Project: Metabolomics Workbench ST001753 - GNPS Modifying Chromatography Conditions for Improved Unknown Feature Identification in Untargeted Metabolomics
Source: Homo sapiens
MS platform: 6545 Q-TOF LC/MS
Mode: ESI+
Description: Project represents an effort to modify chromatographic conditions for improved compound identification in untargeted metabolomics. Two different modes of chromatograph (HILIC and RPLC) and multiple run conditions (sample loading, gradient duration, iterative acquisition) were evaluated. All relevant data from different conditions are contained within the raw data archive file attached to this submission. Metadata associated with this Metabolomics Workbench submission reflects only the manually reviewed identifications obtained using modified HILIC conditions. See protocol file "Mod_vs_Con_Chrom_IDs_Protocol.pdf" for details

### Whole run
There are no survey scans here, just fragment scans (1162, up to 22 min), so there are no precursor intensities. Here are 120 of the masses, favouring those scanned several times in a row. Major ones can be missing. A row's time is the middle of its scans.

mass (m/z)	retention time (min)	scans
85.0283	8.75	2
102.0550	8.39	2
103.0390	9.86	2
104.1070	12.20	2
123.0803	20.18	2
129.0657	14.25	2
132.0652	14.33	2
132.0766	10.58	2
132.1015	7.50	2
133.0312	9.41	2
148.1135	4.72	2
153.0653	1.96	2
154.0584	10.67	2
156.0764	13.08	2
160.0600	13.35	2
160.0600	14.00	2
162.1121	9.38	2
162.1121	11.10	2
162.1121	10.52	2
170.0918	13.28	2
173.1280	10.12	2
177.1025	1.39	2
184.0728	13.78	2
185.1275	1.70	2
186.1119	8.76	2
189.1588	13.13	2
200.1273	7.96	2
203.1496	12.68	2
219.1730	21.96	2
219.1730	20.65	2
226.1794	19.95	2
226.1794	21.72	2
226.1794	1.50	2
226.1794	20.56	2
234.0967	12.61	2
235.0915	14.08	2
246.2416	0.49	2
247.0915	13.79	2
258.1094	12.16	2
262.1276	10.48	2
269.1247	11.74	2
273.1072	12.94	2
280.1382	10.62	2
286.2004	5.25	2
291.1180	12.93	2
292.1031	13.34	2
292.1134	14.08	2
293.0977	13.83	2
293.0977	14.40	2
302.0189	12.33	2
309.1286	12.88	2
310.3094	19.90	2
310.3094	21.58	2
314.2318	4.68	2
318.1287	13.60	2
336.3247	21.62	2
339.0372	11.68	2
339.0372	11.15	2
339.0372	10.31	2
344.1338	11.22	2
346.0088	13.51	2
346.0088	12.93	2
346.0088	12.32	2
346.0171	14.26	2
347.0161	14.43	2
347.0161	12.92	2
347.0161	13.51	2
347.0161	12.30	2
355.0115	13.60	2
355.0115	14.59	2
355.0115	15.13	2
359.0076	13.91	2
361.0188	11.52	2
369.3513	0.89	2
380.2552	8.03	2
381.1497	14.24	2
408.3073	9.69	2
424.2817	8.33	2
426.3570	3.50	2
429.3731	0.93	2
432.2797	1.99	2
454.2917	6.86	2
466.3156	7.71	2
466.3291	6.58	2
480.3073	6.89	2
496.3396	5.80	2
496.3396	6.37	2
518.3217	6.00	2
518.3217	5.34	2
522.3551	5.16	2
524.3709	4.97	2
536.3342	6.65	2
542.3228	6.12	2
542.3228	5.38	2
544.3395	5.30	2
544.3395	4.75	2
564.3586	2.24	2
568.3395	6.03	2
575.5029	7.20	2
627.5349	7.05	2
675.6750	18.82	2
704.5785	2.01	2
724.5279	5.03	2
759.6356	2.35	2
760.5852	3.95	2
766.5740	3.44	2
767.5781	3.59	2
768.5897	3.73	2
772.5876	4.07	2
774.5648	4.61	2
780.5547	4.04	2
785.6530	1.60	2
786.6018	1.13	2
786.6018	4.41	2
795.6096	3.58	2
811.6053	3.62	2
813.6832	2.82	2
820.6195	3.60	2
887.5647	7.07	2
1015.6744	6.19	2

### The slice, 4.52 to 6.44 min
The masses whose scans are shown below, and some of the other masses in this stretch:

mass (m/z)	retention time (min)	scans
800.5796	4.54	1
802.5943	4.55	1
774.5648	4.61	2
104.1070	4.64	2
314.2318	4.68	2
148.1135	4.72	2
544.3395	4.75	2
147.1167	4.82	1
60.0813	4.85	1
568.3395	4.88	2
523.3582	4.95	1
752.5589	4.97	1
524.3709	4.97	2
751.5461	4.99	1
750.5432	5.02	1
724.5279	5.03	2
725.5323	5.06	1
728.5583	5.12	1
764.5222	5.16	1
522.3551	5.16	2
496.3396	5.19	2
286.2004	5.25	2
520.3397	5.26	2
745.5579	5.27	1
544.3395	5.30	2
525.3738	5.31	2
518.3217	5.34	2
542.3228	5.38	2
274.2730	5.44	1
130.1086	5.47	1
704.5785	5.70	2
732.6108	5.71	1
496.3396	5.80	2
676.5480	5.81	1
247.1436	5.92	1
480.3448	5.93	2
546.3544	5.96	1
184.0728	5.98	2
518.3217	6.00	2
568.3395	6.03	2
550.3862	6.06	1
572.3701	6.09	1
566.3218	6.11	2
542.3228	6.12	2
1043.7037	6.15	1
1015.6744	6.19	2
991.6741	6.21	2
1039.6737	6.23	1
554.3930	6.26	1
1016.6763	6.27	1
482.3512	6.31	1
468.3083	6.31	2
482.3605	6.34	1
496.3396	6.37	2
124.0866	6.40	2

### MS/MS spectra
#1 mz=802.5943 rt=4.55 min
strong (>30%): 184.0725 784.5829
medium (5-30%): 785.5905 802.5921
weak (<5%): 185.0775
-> Likely formula C44H84NO9P ([M+H]+, ion C44H85NO9P+).
Peak assignments: 184.0725: C5H15NO4P+ | 784.5829: C44H83NO8P+ | 785.5905: C44H84NO8P+• | 802.5921: precursor

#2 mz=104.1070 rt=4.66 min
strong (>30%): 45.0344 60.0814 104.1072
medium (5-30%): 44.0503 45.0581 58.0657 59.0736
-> Level 2: Choline | C5H14NO | [M]+ | C(CO)[N+](C)(C)C.
Peak assignments: 44.0503: C2H6N+ | 45.0344: C2H5O+ | 58.0657: C3H8N+ dimethyliminium | 60.0814: C3H10N+ protonated trimethylamine | 104.1072: precursor

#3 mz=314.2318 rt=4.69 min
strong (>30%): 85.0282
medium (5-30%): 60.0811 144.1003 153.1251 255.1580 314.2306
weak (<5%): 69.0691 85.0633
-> The ion is C17H32NO4+. Class: Fatty Acyls.
Peak assignments: 60.0811: C3H10N+ | 85.0282: C4H5O2+ | 255.1580: C14H23O4+ | 314.2306: precursor

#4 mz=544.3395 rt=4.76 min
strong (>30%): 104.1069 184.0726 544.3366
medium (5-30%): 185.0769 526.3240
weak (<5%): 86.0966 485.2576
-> Lipid: LPC 20:4 (C28H50NO7P, [M+H]+). Double-bond position and branching are not determined.
Peak assignments: 86.0966: C5H12N+ | 104.1069: C5H14NO+ | 184.0726: C5H15NO4P+ | 544.3366: precursor

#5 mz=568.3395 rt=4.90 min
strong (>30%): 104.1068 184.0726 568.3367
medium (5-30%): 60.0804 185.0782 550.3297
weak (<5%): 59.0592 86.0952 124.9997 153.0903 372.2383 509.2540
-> Fragments are those of a lysophosphatidylcholine. Mass fits LPC 22:6, C30H50NO7P, as [M+H]+.
Peak assignments: 60.0804: C3H10N+ | 104.1068: C5H14NO+ | 184.0726: C5H15NO4P+ | 550.3297: C30H49NO6P+ | 568.3367: precursor

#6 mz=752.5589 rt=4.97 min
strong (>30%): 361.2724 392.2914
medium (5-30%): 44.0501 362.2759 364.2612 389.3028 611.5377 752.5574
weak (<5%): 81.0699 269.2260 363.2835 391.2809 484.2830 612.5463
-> Lipid PE O-38:5 (C43H78NO7P, [M+H]+); chains and positions are not fixed.
Peak assignments: 44.0501: C2H6N+ | 361.2724: C23H37O3+ | 389.3028: C25H41O3+ | 392.2914: C20H43NO4P+ | 484.2830: C25H43NO6P+ | 611.5377: C41H71O3+ | 612.5463: C37H75NO3P+ | 752.5574: precursor

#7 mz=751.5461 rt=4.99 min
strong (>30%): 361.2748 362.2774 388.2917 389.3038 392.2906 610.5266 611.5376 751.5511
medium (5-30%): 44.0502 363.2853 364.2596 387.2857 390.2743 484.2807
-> Probably PE O-38:6, C43H76NO7P, as [M+H]+. The selected precursor is its M+1 isotope peak.

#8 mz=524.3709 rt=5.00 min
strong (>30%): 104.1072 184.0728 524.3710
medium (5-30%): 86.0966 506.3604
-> LPC 18:0, C26H54NO7P, [M+H]+; lysophosphatidylcholine by its class-specific fragments.
Peak assignments: 86.0966: C5H12N+ | 104.1072: C5H14NO+ | 184.0728: C5H15NO4P+ | 506.3604: C26H53NO6P+ | 524.3710: precursor

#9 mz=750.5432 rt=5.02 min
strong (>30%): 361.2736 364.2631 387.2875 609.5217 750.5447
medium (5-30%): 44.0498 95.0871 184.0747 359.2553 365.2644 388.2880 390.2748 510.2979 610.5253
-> The ion is C43H77NO7P+.
Peak assignments: 44.0498: C2H6N+ | 184.0747: C12H10NO+ | 359.2553: C23H35O3+ | 361.2736: C23H37O3+ | 364.2631: C25H34NO+ | 387.2875: C25H39O3+ | 390.2748: C20H41NO4P+ | 510.2979: C27H45NO6P+ | 750.5447: precursor

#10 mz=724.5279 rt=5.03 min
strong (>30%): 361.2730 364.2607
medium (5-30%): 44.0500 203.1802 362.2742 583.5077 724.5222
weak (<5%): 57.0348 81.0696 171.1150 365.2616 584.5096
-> Likely formula C41H74NO7P ([M+H]+, ion C41H75NO7P+). Class: Glycerophospholipids.
Peak assignments: 44.0500: C2H6N+ | 203.1802: C15H23+ | 361.2730: C23H37O3+ | 583.5077: C39H67O3+ | 724.5222: precursor

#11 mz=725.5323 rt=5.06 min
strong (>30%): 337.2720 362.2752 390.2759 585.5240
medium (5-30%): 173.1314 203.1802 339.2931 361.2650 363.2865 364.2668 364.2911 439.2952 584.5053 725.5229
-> Tentatively the lipid PE O-36:5 (C41H74NO7P, [M+H]+). The selected precursor is its M+1 isotope peak.

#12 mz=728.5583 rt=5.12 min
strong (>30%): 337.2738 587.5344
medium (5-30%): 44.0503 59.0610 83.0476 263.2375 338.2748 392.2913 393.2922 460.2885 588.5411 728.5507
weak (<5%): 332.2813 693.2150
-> Likely formula C41H78NO7P ([M+H]+, ion C41H79NO7P+). Class: Glycerophospholipids.
Peak assignments: 44.0503: C2H6N+ | 263.2375: C18H31O+ | 337.2738: C21H37O3+ | 392.2913: C20H43NO4P+ | 728.5507: precursor

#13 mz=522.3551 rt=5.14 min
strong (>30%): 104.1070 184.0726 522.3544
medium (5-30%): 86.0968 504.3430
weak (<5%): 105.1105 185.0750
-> LPC 18:1, C26H52NO7P, [M+H]+; lysophosphatidylcholine by its class-specific fragments.
Peak assignments: 86.0968: C5H12N+ | 104.1070: C5H14NO+ | 184.0726: C5H15NO4P+ | 504.3430: C26H51NO6P+ | 522.3544: precursor

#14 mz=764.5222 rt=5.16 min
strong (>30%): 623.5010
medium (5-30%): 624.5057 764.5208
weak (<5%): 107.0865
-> phosphatidylethanolamine; PE 38:6; C43H74NO8P; [M+H]+.

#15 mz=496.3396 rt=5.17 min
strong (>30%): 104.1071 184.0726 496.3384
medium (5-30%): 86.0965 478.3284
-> Fragments are those of a lysophosphatidylcholine. Mass fits LPC 16:0, C24H50NO7P, as [M+H]+.
Peak assignments: 86.0965: C5H12N+ | 104.1071: C5H14NO+ | 184.0726: C5H15NO4P+ | 478.3284: C24H49NO6P+ | 496.3384: precursor

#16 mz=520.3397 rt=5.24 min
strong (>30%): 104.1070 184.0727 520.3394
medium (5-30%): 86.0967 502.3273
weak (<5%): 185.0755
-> Fragments are those of a lysophosphatidylcholine. Mass fits LPC 18:2, C26H50NO7P, as [M+H]+.
Peak assignments: 86.0967: C5H12N+ | 104.1070: C5H14NO+ | 184.0727: C5H15NO4P+ | 502.3273: C26H49NO6P+ | 520.3394: precursor

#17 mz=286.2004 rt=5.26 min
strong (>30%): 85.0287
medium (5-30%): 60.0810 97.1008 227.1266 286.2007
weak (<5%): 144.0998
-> The ion is C15H28NO4+.
Peak assignments: 60.0810: C3H10N+ | 85.0287: C4H5O2+ | 97.1008: C7H13+ | 227.1266: C12H19O4+ | 286.2007: precursor

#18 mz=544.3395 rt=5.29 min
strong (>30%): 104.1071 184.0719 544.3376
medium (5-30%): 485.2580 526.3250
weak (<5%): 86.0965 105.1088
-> LPC 20:4, C28H50NO7P, [M+H]+; lysophosphatidylcholine by its class-specific fragments.
Peak assignments: 86.0965: C5H12N+ | 104.1071: C5H14NO+ | 184.0719: C5H15NO4P+ | 544.3376: precursor

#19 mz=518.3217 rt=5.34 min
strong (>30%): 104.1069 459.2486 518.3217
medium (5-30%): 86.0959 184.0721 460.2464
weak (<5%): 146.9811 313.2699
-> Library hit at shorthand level: LPC 16:0 | C24H50NO7P | [M+Na]+.
Peak assignments: 86.0959: C5H12N+ | 104.1069: C5H14NO+ | 146.9811: C2H5NaO4P+ | 459.2486: C21H41NaO7P+ | 518.3217: precursor

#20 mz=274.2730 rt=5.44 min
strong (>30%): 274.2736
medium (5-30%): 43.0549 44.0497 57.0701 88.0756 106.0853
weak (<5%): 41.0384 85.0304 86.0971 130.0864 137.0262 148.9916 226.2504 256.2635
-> The ion is C16H36NO2+.
Peak assignments: 41.0384: C3H5+ | 43.0549: C3H7+ | 57.0701: C4H9+ | 256.2635: C16H34NO+ | 274.2736: precursor

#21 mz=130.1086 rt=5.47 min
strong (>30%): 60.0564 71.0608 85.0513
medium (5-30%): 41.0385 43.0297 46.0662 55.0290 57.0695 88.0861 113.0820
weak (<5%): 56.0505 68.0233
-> Likely formula C4H11N5 ([M+H]+, ion C4H12N5+).
Peak assignments: 55.0290: C2H3N2+ | 71.0608: C3H7N2+ | 88.0861: C3H10N3+ | 113.0820: C4H9N4+

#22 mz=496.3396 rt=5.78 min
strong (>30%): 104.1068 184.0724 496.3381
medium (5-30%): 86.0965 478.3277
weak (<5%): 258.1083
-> LPC 16:0, C24H50NO7P, [M+H]+; lysophosphatidylcholine by its class-specific fragments. The spectrum gives chain length, not branching or attachment site.
Peak assignments: 86.0965: C5H12N+ | 104.1068: C5H14NO+ | 184.0724: C5H15NO4P+ | 478.3277: C24H49NO6P+ | 496.3381: precursor

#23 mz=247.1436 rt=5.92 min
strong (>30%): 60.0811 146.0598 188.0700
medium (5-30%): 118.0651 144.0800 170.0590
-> Level 2: Hypaphorine | C14H18N2O2 | [M+H]+ | C[N+](C)(C)C(Cc1c[nH]c2ccccc12)C(=O)[O-] Isomers are not excluded.
Peak assignments: 60.0811: C3H10N+ protonated trimethylamine | 118.0651: C8H8N+ (*c1c[nH]c2ccccc12) | 144.0800: C10H10N+ | 146.0598: C9H8NO+ | 170.0590: C11H8NO+ | 188.0700: C11H10NO2+

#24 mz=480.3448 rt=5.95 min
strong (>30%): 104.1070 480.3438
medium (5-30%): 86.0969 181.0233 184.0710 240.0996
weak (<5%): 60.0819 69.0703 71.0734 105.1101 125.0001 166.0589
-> The ion is C24H51NO6P+.
Peak assignments: 86.0969: C5H12N+ | 104.1070: C5H14NO+ | 125.0001: C2H6O4P+ | 240.0996: C8H19NO5P+ | 480.3438: precursor

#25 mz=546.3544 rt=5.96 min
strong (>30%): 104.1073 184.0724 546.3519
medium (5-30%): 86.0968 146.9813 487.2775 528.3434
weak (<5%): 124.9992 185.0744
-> Likely formula C28H52NO7P ([M+H]+, ion C28H53NO7P+).
Peak assignments: 86.0968: C5H12N+ | 104.1073: C5H14NO+ | 184.0724: C5H15NO4P+ | 528.3434: C28H51NO6P+ | 546.3519: precursor

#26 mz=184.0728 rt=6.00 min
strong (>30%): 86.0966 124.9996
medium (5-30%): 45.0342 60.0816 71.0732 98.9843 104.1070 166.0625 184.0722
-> The ion is C5H15NO4P+. May be an in-source fragment.
Peak assignments: 45.0342: C2H5O+ | 60.0816: C3H10N+ | 86.0966: C5H12N+ | 98.9843: H4O4P+ | 104.1070: C5H14NO+ | 124.9996: C2H6O4P+ | 166.0625: C5H13NO3P+ | 184.0722: precursor

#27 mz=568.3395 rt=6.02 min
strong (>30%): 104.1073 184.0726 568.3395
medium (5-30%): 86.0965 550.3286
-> Comes out with scan 25, and together they fit one molecule, C28H52NO7P, as [M+H]+ there and [M+Na]+ here. Without that clue: [M+H]+ of LPC 22:6, C30H50NO7P (rule-based lipid annotation).
Peak assignments: 86.0965: C5H12N+ | 104.1073: C5H14NO+ | 184.0726: C5H15NO4P+ | 550.3286: C30H49NO6P+ | 568.3395: precursor

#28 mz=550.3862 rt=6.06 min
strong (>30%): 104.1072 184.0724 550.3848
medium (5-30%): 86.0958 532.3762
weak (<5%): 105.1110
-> lysophosphatidylcholine; LPC 20:1; C28H56NO7P; [M+H]+. Double-bond position and branching are not determined.
Peak assignments: 86.0958: C5H12N+ | 104.1072: C5H14NO+ | 184.0724: C5H15NO4P+ | 532.3762: C28H55NO6P+ | 550.3848: precursor

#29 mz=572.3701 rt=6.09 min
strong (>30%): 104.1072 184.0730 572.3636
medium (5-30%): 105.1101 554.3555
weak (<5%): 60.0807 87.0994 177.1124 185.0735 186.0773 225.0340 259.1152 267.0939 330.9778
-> Appears at about the same time as scan 28, and together they fit one molecule, C28H56NO7P, as [M+H]+ there and [M+Na]+ here. Going by this scan only: lysophosphatidylcholine; LPC 22:4; C30H54NO7P; [M+H]+.
Peak assignments: 60.0807: C3H10N+ | 104.1072: C5H14NO+ | 184.0730: C5H15NO4P+ | 572.3636: precursor

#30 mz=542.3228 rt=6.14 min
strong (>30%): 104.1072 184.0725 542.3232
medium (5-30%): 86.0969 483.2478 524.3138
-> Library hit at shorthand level: LPC 20:5 | C28H48NO7P | [M+H]+.
Peak assignments: 86.0969: C5H12N+ | 104.1072: C5H14NO+ | 184.0725: C5H15NO4P+ | 524.3138: C28H47NO6P+ | 542.3232: precursor

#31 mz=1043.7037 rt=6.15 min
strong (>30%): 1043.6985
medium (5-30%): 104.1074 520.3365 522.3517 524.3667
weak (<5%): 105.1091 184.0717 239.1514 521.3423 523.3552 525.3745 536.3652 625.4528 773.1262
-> The ion is C52H105N2O14P2+.

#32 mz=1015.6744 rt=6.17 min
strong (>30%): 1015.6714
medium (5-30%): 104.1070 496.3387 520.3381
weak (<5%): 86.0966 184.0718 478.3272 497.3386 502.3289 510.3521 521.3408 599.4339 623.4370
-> Low-mass fragments fit 104.1070 C5H14NO+, 86.0966 C5H12N+. Often a marker: 104.1070 (choline); isomers are possible. No confident formula. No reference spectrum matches.

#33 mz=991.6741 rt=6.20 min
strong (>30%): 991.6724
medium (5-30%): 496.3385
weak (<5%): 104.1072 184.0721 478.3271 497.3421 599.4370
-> Best ion formula, uncertain: C48H101N2O14P2+.
Peak assignments: 104.1072: C5H14NO+ | 184.0721: C5H15NO4P+ | 478.3271: C24H49NO6P+ | 991.6724: precursor

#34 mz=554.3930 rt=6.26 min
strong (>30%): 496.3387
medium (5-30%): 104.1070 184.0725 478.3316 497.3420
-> Likely formula C26H53N2O7P ([M+NH4]+, ion C26H57N3O7P+).
Peak assignments: 104.1070: C5H14NO+ | 184.0725: C5H15NO4P+ | 496.3387: C24H51NO7P+

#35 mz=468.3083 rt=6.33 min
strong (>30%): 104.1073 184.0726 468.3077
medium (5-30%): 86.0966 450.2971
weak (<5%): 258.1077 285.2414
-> LPC 14:0, C22H46NO7P, [M+H]+; lysophosphatidylcholine by its class-specific fragments.
Peak assignments: 86.0966: C5H12N+ | 104.1073: C5H14NO+ | 184.0726: C5H15NO4P+ | 450.2971: C22H45NO6P+ | 468.3077: precursor

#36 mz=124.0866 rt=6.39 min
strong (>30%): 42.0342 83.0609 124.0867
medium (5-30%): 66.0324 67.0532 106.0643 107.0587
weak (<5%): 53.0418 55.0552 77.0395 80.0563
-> Best ion formula, uncertain: C6H10N3+. May be an in-source fragment.
Peak assignments: 42.0342: C2H4N+ | 67.0532: C5H7+ | 83.0609: C4H7N2+ | 124.0867: precursor

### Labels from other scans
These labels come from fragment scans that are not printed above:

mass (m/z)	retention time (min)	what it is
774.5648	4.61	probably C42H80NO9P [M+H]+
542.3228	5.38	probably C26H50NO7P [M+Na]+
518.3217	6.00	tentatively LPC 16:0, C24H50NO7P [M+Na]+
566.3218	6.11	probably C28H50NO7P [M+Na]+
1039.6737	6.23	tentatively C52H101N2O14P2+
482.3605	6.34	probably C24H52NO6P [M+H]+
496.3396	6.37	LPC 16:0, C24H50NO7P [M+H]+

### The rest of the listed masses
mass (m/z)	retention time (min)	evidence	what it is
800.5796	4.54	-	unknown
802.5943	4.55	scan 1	probably C44H84NO9P [M+H]+
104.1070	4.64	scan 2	putatively Choline, C5H14NO [M]+
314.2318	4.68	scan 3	C17H32NO4+
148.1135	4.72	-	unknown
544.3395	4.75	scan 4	LPC 20:4, C28H50NO7P [M+H]+
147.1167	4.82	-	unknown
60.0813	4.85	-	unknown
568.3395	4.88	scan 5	LPC 22:6, C30H50NO7P [M+H]+
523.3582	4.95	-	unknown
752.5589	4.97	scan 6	PE O-38:5, C43H78NO7P [M+H]+
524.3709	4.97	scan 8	LPC 18:0, C26H54NO7P [M+H]+
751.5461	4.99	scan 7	perhaps an isotope peak of C43H77NO7P+
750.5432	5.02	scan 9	C43H77NO7P+
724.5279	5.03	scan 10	probably C41H74NO7P [M+H]+
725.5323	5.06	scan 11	perhaps an isotope peak of C41H75NO7P+
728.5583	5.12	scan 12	probably C41H78NO7P [M+H]+
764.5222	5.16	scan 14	PE 38:6, C43H74NO8P [M+H]+
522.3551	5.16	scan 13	LPC 18:1, C26H52NO7P [M+H]+
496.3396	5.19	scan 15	LPC 16:0, C24H50NO7P [M+H]+
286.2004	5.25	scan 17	C15H28NO4+
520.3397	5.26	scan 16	LPC 18:2, C26H50NO7P [M+H]+
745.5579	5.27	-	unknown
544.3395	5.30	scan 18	LPC 20:4, C28H50NO7P [M+H]+
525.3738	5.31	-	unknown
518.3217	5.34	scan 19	putatively LPC 16:0, C24H50NO7P [M+Na]+
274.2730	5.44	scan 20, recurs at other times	C16H36NO2+ (perhaps background, or a peak's tail)
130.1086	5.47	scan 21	probably C4H11N5 [M+H]+
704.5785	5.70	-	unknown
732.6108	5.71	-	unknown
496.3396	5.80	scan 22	LPC 16:0, C24H50NO7P [M+H]+
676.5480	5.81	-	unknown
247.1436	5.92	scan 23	putatively Hypaphorine, C14H18N2O2 [M+H]+
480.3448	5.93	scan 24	C24H51NO6P+
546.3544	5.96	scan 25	probably C28H52NO7P [M+H]+
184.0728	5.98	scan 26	C5H15NO4P+
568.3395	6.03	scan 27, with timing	LPC 22:6, C30H50NO7P [M+H]+, though it may just be [M+Na]+ of the molecule that gives 546.3544 (C28H52NO7P)
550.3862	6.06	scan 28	LPC 20:1, C28H56NO7P [M+H]+
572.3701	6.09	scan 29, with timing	LPC 22:4, C30H54NO7P [M+H]+, though it may just be [M+Na]+ of the molecule that gives 550.3862 (LPC 20:1)
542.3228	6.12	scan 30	putatively LPC 20:5, C28H48NO7P [M+H]+
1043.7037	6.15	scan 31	probably C52H105N2O14P2+
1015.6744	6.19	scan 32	unknown
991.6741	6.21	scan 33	tentatively C48H101N2O14P2+
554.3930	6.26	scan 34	probably C26H53N2O7P [M+NH4]+
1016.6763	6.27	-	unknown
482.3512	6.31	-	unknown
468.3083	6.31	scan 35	LPC 14:0, C22H46NO7P [M+H]+
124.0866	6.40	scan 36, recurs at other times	tentatively C6H10N3+ (perhaps background, or a peak's tail)